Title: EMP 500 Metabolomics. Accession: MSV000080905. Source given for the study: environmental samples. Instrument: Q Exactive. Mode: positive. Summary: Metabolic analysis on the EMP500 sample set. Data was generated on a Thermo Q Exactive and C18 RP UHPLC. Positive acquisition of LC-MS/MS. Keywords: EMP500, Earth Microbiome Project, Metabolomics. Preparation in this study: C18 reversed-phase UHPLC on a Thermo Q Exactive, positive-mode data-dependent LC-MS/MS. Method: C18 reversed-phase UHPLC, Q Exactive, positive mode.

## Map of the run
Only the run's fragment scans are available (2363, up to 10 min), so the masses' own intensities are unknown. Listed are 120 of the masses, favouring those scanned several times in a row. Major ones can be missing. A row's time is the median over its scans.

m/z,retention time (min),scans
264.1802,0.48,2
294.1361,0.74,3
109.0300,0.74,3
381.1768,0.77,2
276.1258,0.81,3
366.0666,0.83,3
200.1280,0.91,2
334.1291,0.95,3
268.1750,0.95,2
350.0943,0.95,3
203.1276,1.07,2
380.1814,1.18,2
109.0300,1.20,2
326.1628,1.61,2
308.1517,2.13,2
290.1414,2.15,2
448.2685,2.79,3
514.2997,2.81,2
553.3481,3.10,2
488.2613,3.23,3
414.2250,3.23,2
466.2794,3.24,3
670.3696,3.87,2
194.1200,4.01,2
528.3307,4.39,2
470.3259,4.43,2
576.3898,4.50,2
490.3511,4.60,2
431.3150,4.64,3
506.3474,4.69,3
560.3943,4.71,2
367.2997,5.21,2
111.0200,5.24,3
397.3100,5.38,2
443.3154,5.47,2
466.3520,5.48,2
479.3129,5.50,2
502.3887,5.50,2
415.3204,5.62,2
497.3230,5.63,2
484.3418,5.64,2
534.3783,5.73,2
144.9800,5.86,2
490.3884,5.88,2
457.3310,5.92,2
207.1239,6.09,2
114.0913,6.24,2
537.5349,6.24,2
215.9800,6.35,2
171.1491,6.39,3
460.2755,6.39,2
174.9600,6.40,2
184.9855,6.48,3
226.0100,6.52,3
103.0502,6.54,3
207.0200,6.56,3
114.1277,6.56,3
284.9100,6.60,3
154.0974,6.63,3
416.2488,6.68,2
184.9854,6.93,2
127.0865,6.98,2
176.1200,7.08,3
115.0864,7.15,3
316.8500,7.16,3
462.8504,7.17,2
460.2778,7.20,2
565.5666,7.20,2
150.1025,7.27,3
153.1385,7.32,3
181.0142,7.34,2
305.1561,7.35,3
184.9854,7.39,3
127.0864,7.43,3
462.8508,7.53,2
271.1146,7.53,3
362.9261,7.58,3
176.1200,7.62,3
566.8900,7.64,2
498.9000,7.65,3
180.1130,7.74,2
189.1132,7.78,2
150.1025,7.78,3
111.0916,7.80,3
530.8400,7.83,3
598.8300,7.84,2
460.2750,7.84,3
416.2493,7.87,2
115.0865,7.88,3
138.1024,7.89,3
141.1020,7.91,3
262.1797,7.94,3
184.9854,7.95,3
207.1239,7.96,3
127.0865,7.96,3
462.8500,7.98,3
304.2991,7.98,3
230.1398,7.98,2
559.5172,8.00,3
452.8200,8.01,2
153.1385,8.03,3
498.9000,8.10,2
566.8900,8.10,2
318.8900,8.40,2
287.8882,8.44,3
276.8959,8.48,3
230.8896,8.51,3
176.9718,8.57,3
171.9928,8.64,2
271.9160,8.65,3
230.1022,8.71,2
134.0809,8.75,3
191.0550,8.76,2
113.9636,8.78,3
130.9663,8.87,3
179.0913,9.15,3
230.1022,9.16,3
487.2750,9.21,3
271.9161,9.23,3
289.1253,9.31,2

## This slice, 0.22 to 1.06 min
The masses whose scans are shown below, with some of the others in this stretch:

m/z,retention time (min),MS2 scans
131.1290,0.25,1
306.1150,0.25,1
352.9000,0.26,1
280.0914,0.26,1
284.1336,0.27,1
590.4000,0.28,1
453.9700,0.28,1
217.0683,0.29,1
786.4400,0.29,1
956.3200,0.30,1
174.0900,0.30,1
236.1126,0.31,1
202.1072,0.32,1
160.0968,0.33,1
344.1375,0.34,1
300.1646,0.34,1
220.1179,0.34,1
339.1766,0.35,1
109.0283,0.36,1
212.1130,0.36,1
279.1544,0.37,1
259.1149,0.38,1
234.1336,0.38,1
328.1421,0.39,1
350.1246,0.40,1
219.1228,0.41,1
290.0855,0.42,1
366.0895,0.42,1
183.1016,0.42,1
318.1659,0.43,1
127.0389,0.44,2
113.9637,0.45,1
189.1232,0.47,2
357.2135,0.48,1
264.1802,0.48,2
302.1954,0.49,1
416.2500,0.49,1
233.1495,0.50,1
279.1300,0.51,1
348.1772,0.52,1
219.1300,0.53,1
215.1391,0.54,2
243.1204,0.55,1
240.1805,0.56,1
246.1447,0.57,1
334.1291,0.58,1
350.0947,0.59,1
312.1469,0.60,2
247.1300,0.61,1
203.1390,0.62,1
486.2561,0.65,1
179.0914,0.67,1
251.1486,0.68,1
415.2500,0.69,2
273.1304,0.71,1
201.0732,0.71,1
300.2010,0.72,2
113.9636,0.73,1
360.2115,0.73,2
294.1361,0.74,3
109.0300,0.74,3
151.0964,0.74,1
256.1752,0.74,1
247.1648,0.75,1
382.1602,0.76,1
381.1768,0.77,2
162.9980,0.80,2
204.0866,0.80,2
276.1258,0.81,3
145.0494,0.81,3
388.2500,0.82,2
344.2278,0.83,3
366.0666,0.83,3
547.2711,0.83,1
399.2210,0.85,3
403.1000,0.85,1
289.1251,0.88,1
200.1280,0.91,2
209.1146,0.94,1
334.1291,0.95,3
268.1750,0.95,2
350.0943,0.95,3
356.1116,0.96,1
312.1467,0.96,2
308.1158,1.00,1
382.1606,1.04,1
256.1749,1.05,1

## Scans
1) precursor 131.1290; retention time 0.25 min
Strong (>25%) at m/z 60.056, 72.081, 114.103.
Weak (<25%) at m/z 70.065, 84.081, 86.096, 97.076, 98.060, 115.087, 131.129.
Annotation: Fragments: 114.103 C5H12N3+, 72.081 C4H10N+. C5H15N4+; most likely C5H14N4 as [M+H]+. No structure assigned. Estimated probability 0.95.
Possible structures for C5H14N4 [M+H]+ (probability): Agmatine, N=C(N)NCCCCN, p=0.20 | none of these, p=0.80

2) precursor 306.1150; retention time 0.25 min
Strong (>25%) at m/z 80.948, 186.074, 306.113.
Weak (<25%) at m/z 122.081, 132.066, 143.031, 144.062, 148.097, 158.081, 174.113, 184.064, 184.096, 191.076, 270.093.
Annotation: Assigned ions: 186.074 C6H13NNaO4+, 143.031 C4H8NaO4+. C10H21NNaO8+; most likely C10H21NO8 as [M+Na]+. No structure assigned. Estimated probability 0.98. Likely class: Organooxygen compounds.
Possible structures for C10H21NO8 [M+Na]+ (probability): O=CC(NCC(O)C(O)CO)C(O)C(O)C(O)CO, p=0.15 | none of these, p=0.85

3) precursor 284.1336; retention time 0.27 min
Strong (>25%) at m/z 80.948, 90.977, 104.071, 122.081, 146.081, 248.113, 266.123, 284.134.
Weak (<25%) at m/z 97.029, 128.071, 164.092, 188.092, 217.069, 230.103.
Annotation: Elutes with scan 2, and together they fit one molecule, C10H21NO8, as [M+Na]+ there and [M+H]+ here. Mass differences fit H2O to 266.123, 2 H2O to 248.113, C6H10O5 to 122.081, C6H12O6 to 104.071. [M+H]+ of C10H21NO8; probably O=CC(NCC(O)C(O)CO)C(O)C(O)C(O)CO or a near isomer. Estimated probability 0.79.
Possible structures for C10H21NO8 [M+H]+ (probability): O=CC(NCC(O)C(O)CO)C(O)C(O)C(O)CO, p=0.13 | O=C(CNC(CO)(CO)CO)C(O)C(O)C(O)CO (in silico), p=0.06 | none of these, p=0.81

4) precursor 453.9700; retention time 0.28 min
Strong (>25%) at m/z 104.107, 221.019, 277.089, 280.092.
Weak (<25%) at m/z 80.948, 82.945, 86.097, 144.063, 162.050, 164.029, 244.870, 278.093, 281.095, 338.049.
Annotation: Fragments with one fitting formula: 104.107 C5H14NO+, 86.097 C5H12N+. Often a marker: 104.107 (choline); isomers are possible.

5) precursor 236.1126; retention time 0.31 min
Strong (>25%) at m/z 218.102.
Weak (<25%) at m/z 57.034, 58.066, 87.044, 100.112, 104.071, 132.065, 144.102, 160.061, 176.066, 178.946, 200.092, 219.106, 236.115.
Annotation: Assigned product ions: 218.102 C9H16NO5+, 104.071 C4H10NO2+, 87.044 C4H7O2+, 57.034 C3H5O+. C9H18NO6+; most likely C9H17NO6 as [M+H]+. No structure assigned. Estimated probability 0.97.
Possible structures for C9H17NO6 [M+H]+ (probability): O=C(NC(CO)(CO)CO)C1COCCO1, p=0.20 | O=C(O)C1CC(O)CN1CC(O)C(O)CO, p=0.03 | none of these, p=0.77

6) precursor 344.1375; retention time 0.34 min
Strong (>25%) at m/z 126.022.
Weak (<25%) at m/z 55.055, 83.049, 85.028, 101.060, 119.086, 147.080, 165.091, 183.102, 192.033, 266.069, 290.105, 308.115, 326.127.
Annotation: C12H26NO8S+; most likely C12H25NO8S as [M+H]+. No structure assigned. Estimated probability 0.98.
Possible structures for C12H25NO8S [M+H]+ (probability): Desacyl-carteriosulfonic acid, CC(O)CC(O)C(O)CC(O)CCC(=O)NCCS(=O)(=O)O, p=0.50 | none of these, p=0.50

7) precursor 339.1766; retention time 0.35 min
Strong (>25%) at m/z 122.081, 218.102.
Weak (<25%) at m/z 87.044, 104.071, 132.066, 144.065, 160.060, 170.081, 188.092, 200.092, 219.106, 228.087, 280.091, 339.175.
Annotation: Fragments with one fitting formula: 144.065 C6H10NO3+, 132.066 C5H10NO3+, 122.081 C4H12NO3+, 104.071 C4H10NO2+, 87.044 C4H7O2+. Formula candidates: C13H27N2O8+, score 0.29.

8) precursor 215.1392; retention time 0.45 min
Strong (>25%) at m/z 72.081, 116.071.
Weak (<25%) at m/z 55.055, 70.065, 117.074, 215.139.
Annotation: Fragments: 116.071 C5H10NO2+, 72.081 C4H10N+. Putatively Valylproline (C10H18N2O3, [M+H]+): CC(C)C(N)C(=O)N1CCCC1C(=O)O No standard was run, so an isomer is possible.

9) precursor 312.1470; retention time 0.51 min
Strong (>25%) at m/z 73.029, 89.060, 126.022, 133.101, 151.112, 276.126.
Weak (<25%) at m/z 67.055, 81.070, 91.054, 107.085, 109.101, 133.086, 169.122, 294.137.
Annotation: C12H26NO6S+; most likely C12H25NO6S as [M+H]+. No structure assigned. Estimated probability 0.97.

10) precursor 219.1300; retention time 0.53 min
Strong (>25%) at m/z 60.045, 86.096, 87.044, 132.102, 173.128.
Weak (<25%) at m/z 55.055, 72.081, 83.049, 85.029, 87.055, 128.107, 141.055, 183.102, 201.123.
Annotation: No annotation.

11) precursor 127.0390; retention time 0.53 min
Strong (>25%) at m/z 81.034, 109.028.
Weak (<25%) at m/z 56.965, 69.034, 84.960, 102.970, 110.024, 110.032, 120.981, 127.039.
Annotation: The ion is C6H7O3+. Estimated probability 1.00.

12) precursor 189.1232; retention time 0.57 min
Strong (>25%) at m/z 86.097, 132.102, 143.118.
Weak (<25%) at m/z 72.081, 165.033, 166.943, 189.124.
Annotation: C8H17N2O3+; most likely C8H16N2O3 as [M+H]+. No structure assigned. Estimated probability 0.97.
Possible structures for C8H16N2O3 [M+H]+ (probability): Gly-Ile, CCC(C)C(NC(=O)CN)C(=O)O, p=0.15 | Gly-Leu, CC(C)CC(NC(=O)CN)C(=O)O, p=0.12 | none of these, p=0.73

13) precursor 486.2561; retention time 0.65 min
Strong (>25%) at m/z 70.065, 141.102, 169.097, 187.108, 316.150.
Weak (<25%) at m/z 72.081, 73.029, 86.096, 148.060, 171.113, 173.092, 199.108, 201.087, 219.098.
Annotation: Assigned product ions: 316.150 C13H22N3O6+, 187.108 C8H15N2O3+, 70.065 C4H8N+. Best ion formula, uncertain: C21H36N5O8+. Estimated probability 0.83.
Possible structures for C21H35N5O8 [M+H]+ (probability): CC(N)C(=O)NC(C(=O)N1CCCC1C(=O)NC(C)C(=O)NC(CCC(=O)O)C(=O)O)C(C)C (in silico), p=0.08 | CC(N)C(=O)N1CCCC1C(=O)NC(CCC(=O)O)C(=O)NC(C)C(=O)NC(C(=O)O)C(C)C, p=0.04 | none of these, p=0.88

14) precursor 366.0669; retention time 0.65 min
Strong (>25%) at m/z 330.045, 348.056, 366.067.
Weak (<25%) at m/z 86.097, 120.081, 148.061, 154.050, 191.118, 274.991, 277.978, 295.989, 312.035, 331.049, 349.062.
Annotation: Mass differences fit H2O to 348.056, 2 H2O to 330.045, 3 H2O to 312.035. Fragments with one fitting formula: 120.081 C8H10N+, 86.097 C5H12N+. Often a marker: 120.081 (phenylalanine immonium); isomers are possible. Formula candidates: C15H17N3O4PS+, score 0.11.

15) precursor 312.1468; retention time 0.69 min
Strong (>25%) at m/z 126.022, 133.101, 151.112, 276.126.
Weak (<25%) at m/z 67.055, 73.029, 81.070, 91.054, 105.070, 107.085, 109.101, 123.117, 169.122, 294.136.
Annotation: C12H26NO6S+; most likely C12H25NO6S as [M+H]+. No structure assigned. Estimated probability 0.99.

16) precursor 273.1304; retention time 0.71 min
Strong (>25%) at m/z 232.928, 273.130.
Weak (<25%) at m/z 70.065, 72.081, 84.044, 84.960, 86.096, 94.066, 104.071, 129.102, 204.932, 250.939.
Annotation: Fragments with one fitting formula: 104.071 C4H10NO2+, 86.096 C5H12N+, 84.044 C4H6NO+, 72.081 C4H10N+, 70.065 C4H8N+. Often a marker: 86.096 (leucine or isoleucine immonium), 70.065 (proline immonium); isomers are possible.

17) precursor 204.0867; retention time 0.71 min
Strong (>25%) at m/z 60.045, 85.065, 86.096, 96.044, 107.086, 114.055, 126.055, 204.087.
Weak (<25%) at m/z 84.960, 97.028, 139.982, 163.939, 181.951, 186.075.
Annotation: The ion is C8H14NO5+. Estimated probability 0.99.

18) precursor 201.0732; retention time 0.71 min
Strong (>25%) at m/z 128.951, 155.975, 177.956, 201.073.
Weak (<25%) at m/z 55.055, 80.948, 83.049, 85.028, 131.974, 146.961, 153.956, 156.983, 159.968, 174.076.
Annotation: Reads as inorganic or metal-containing ion. Estimated probability 0.80.

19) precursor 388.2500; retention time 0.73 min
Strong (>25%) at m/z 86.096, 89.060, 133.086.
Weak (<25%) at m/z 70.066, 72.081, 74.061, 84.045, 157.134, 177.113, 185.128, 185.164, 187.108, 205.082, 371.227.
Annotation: Fragments with one fitting formula: 157.134 C8H17N2O+, 133.086 C6H13O3+, 89.060 C4H9O2+, 86.096 C5H12N+, 72.081 C4H10N+. Often a marker: 133.086 (polyethylene glycol unit), 89.060 (polyethylene glycol unit), 86.096 (leucine or isoleucine immonium); isomers are possible.

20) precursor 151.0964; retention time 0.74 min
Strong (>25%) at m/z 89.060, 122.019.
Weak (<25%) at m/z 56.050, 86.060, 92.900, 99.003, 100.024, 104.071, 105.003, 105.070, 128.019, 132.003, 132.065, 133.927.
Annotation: C6H15O4+; most likely C6H14O4 as [M+H]+. No structure assigned. Estimated probability 0.97. Likely class: Organooxygen compounds.
Possible structures for C6H14O4 [M+H]+ (probability): Triethylene glycol, OCCOCCOCCO, p=0.56 | none of these, p=0.44

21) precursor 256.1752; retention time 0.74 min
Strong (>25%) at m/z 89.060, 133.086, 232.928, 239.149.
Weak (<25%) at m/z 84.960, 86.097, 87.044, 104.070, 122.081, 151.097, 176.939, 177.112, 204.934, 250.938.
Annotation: Mass differences fit NH3 to 239.149. [M+NH4]+ of C10H22O6; probably pentaethylene glycol, OCCOCCOCCOCCOCCO or a near isomer. Estimated probability 0.77.
Possible structures for C10H22O6 [M+NH4]+ (probability): pentaethylene glycol, OCCOCCOCCOCCOCCO, p=0.41 | none of these, p=0.59

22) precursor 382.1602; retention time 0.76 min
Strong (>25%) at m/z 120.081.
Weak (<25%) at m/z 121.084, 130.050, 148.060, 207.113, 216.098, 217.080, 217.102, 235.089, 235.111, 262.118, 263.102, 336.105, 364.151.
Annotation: C17H24N3O7+; most likely C17H23N3O7 as [M+H]+. No structure assigned. A better scan would help confirm this. Estimated probability 0.87.

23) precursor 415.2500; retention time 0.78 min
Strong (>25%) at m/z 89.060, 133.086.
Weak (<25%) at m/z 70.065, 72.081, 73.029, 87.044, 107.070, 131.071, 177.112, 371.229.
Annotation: Fragments with one fitting formula: 133.086 C6H13O3+, 89.060 C4H9O2+, 87.044 C4H7O2+, 73.029 C3H5O2+, 70.065 C4H8N+. Often a marker: 133.086 (polyethylene glycol unit), 89.060 (polyethylene glycol unit); isomers are possible.

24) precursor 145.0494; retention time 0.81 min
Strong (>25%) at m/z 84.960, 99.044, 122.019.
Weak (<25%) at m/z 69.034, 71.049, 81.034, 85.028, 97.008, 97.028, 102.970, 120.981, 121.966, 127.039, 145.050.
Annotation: Mass differences fit H2O to 127.039, CH2O2 to 99.044, C2H2O3 to 71.049. Best ion formula, uncertain: C6H9O4+. Much of the strong signal is not assigned to this ion.

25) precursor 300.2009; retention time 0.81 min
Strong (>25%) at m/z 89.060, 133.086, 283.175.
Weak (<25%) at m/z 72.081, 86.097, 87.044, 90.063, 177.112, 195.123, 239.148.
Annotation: [M+NH4]+ of C12H26O7: Hexaethylene glycol, OCCOCCOCCOCCOCCOCCO. Estimated probability 0.94.
Possible structures for C12H26O7 [M+NH4]+ (probability): Hexaethylene glycol, OCCOCCOCCOCCOCCOCCO, p=0.94 | none of these, p=0.06

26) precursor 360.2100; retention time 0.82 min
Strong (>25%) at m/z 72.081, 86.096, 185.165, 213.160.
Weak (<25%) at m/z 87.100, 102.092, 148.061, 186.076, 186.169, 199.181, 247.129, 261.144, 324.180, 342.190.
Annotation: C16H30N3O6+; most likely C16H29N3O6 as [M+H]+. No structure assigned. Estimated probability 0.97.

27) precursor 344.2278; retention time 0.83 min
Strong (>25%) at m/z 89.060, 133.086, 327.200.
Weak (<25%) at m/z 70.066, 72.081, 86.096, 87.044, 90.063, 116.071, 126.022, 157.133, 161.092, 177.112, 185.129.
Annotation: Fragments: 133.086 C6H13O3+, 89.060 C4H9O2+. [M+NH4]+ of C14H30O8: heptaethylene glycol, OCCOCCOCCOCCOCCOCCOCCO. Estimated probability 0.93.
Possible structures for C14H30O8 [M+NH4]+ (probability): heptaethylene glycol, OCCOCCOCCOCCOCCOCCOCCO, p=0.93 | none of these, p=0.07

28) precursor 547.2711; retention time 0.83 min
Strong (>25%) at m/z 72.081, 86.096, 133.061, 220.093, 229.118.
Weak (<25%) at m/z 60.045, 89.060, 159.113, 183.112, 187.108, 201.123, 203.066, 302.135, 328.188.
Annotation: Peaks explained: 229.118 C10H17N2O4+, 220.093 C7H14N3O5+, 86.096 C5H12N+, 72.081 C4H10N+. Best ion formula, uncertain: C22H39N6O10+. Estimated probability 0.53.
Possible structures for C22H38N6O10 [M+H]+ (probability): CC(C)CC(NC(=O)C(CC(=O)O)NC(=O)C(N)C(C)C)C(=O)NC(CO)C(=O)NC(CC(N)=O)C(=O)O (in silico), p=0.10 | none of these, p=0.90

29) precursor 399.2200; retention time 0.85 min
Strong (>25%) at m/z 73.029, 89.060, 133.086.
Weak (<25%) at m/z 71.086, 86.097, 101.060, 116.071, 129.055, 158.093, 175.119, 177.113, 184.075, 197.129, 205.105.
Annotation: C17H35O10+; most likely C17H34O10 as [M+H]+. No structure assigned. Estimated probability 0.92.
Possible structures for C17H34O10 [M+H]+ (probability): O=COCCOCCOCCOCCOCCOCCOCCOCCO (in silico), p=0.17 | O=C(O)CCOCCOCCOCCOCCOCCOCCOCCO, p=0.15 | none of these, p=0.68

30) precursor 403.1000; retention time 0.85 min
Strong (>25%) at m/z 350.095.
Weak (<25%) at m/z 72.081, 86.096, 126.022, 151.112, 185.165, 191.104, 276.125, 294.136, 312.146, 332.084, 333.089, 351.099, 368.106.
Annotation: Fragments with one fitting formula: 86.096 C5H12N+, 72.081 C4H10N+. Often a marker: 86.096 (leucine or isoleucine immonium); isomers are possible.

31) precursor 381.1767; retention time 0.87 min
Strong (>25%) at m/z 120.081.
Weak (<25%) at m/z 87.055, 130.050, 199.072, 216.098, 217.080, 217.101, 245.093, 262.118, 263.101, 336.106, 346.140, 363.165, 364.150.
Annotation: Fragments: 364.150 C17H22N3O6+, 363.165 C17H23N4O5+, 262.118 C13H16N3O3+, 216.098 C8H14N3O4+, 130.050 C5H8NO3+, 120.081 C8H10N+. Best ion formula, uncertain: C17H25N4O6+. Estimated probability 0.51.

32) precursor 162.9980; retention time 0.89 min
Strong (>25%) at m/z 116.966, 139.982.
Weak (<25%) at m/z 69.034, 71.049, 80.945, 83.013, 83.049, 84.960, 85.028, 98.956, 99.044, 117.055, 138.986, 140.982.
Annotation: Reads as inorganic or metal-containing ion. A better scan would help confirm this. Estimated probability 0.78.

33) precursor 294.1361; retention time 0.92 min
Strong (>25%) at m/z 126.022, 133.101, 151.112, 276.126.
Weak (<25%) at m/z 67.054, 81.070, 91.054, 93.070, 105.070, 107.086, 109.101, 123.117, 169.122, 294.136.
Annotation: Mass differences fit H2O to 276.126. Tentatively the lipid FA 10:1;O amide of taurine (C12H23NO5S, [M+H]+). Estimated probability 0.54.

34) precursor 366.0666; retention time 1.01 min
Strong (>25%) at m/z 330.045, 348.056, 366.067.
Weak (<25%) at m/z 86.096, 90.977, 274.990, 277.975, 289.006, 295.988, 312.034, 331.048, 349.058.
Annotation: Precursor ion composition C12H16NO12+; no structure assigned.

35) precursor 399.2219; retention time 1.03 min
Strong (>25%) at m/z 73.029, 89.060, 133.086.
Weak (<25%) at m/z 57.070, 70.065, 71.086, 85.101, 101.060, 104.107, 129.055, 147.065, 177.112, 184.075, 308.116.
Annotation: C17H35O10+; most likely C17H34O10 as [M+H]+. No structure assigned. Estimated probability 0.92.
Possible structures for C17H34O10 [M+H]+ (probability): O=COCCOCCOCCOCCOCCOCCOCCOCCO (in silico), p=0.17 | O=C(O)CCOCCOCCOCCOCCOCCOCCOCCO, p=0.15 | none of these, p=0.68

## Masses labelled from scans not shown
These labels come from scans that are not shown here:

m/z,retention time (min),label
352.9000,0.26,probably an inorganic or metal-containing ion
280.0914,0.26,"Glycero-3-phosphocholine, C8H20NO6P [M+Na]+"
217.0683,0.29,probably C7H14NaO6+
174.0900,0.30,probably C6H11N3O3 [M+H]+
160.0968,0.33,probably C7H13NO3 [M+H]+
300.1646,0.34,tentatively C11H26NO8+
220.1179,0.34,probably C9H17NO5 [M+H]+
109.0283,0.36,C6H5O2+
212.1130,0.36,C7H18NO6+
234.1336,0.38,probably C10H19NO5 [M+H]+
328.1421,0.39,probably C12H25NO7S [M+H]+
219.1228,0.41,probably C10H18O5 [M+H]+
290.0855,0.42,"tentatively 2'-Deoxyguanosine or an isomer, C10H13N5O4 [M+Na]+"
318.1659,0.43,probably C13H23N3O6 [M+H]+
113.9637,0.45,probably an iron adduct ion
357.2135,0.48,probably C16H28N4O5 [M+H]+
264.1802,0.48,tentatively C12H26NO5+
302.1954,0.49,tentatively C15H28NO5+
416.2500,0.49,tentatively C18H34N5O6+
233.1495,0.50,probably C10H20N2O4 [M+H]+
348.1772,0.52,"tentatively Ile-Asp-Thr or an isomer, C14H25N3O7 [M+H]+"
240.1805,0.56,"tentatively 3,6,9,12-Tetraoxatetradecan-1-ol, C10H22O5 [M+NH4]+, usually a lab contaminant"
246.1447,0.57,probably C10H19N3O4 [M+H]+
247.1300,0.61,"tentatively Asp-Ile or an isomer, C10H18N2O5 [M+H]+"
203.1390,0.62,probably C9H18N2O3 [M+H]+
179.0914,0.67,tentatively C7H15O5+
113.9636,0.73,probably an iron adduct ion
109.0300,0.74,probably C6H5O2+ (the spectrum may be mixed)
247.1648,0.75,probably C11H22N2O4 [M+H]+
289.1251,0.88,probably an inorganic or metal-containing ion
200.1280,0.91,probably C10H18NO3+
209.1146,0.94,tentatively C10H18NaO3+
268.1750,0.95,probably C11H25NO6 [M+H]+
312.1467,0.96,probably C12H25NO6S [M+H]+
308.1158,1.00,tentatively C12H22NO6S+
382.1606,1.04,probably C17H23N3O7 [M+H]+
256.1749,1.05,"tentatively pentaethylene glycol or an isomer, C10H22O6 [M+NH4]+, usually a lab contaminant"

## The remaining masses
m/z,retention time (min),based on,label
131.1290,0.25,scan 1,probably C5H14N4 [M+H]+
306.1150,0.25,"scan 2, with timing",probably [M+Na]+ of the molecule that gives 284.1336 (likely O=CC(NCC(O)C(O)CO)C(O)C(O)C(O)CO or an isomer)
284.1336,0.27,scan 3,"likely O=CC(NCC(O)C(O)CO)C(O)C(O)C(O)CO or an isomer, C10H21NO8 [M+H]+"
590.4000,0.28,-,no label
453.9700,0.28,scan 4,no label
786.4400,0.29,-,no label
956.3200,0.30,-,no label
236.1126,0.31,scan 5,probably C9H17NO6 [M+H]+
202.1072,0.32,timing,probably [M+H-H2O]+ of the molecule that gives 220.1179 (C9H17NO5)
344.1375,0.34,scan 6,probably C12H25NO8S [M+H]+
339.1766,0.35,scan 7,no label
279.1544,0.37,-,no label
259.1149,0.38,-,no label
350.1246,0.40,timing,probably [M+Na]+ of the molecule that gives 328.1421 (C12H25NO7S)
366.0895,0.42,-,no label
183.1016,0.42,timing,probably [M+H-2H2O]+ of the molecule that gives 219.1228 (C10H18O5)
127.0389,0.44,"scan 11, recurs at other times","C6H7O3+ (perhaps background, or a peak's tail)"
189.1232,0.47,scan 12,probably C8H16N2O3 [M+H]+
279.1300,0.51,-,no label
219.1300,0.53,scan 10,no label
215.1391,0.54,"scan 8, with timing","putatively Valylproline, C10H18N2O3 [M+H]+, though it may just be [M+H-H2O]+ of the molecule that gives 233.1495 (C10H20N2O4)"
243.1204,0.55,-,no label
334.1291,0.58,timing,probably [M+Na]+ of the molecule that gives 312.1469 (C12H25NO6S)
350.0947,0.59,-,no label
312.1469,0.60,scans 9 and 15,probably C12H25NO6S [M+H]+
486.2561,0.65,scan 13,tentatively C21H36N5O8+
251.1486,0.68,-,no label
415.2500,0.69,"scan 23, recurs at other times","no label (perhaps background, or a peak's tail)"
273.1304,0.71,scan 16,no label
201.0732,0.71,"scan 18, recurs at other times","probably an inorganic or metal-containing ion (perhaps background, or a peak's tail)"
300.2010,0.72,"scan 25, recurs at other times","Hexaethylene glycol, C12H26O7 [M+NH4]+, usually a lab contaminant (perhaps background, or a peak's tail)"
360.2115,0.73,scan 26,probably C16H29N3O6 [M+H]+
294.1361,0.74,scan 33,"tentatively FA 10:1;O amide of taurine, C12H23NO5S [M+H]+"
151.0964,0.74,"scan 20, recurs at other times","probably C6H14O4 [M+H]+ (perhaps background, or a peak's tail)"
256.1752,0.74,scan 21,"likely pentaethylene glycol or an isomer, C10H22O6 [M+NH4]+, usually a lab contaminant"
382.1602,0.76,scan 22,probably C17H23N3O7 [M+H]+
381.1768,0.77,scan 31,tentatively C17H25N4O6+
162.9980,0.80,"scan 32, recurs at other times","probably an inorganic or metal-containing ion (perhaps background, or a peak's tail)"
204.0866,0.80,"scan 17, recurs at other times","C8H14NO5+ (perhaps background, or a peak's tail)"
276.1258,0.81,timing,probably [M+H-H2O]+ of the molecule that gives 294.1361 (tentatively FA 10:1;O amide of taurine)
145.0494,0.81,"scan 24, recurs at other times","tentatively C6H9O4+ (the spectrum may be mixed) (perhaps background, or a peak's tail)"
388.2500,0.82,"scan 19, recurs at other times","no label (perhaps background, or a peak's tail)"
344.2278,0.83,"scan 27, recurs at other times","heptaethylene glycol, C14H30O8 [M+NH4]+, usually a lab contaminant (perhaps background, or a peak's tail)"
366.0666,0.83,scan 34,C12H16NO12+
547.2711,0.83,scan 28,tentatively C22H39N6O10+
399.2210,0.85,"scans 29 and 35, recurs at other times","probably C17H34O10 [M+H]+ (perhaps background, or a peak's tail)"
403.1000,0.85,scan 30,no label
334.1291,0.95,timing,probably [M+Na]+ of the molecule that gives 312.1467 (C12H25NO6S)
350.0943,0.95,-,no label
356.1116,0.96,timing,probably [M+2Na-H]+ of the molecule that gives 312.1467 (C12H25NO6S)

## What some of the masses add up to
- At 0.27 min, 2 masses probably come from one molecule, likely O=CC(NCC(O)C(O)CO)C(O)C(O)C(O)CO or an isomer (C10H21NO8): 284.1336 [M+H]+ and 306.1150 [M+Na]+.
- At 0.34 min, 2 masses probably come from one molecule, C9H17NO5: 220.1179 [M+H]+ and 202.1072 [M+H-H2O]+.
- At 0.39 min, 2 masses probably come from one molecule, C12H25NO7S: 328.1421 [M+H]+ and 350.1246 [M+Na]+.
- At 0.41 min, 2 masses probably come from one molecule, C10H18O5: 219.1228 [M+H]+ and 183.1016 [M+H-2H2O]+.
- At 0.60 min, 2 masses probably come from one molecule, C12H25NO6S: 312.1469 [M+H]+ and 334.1291 [M+Na]+.
- At 0.74 min, 2 masses probably come from one molecule, tentatively FA 10:1;O amide of taurine (C12H23NO5S): 294.1361 [M+H]+ and 276.1258 [M+H-H2O]+.
- At 0.96 min, 3 masses probably come from one molecule, C12H25NO6S: 312.1467 [M+H]+, 334.1291 [M+Na]+ and 356.1116 [M+2Na-H]+.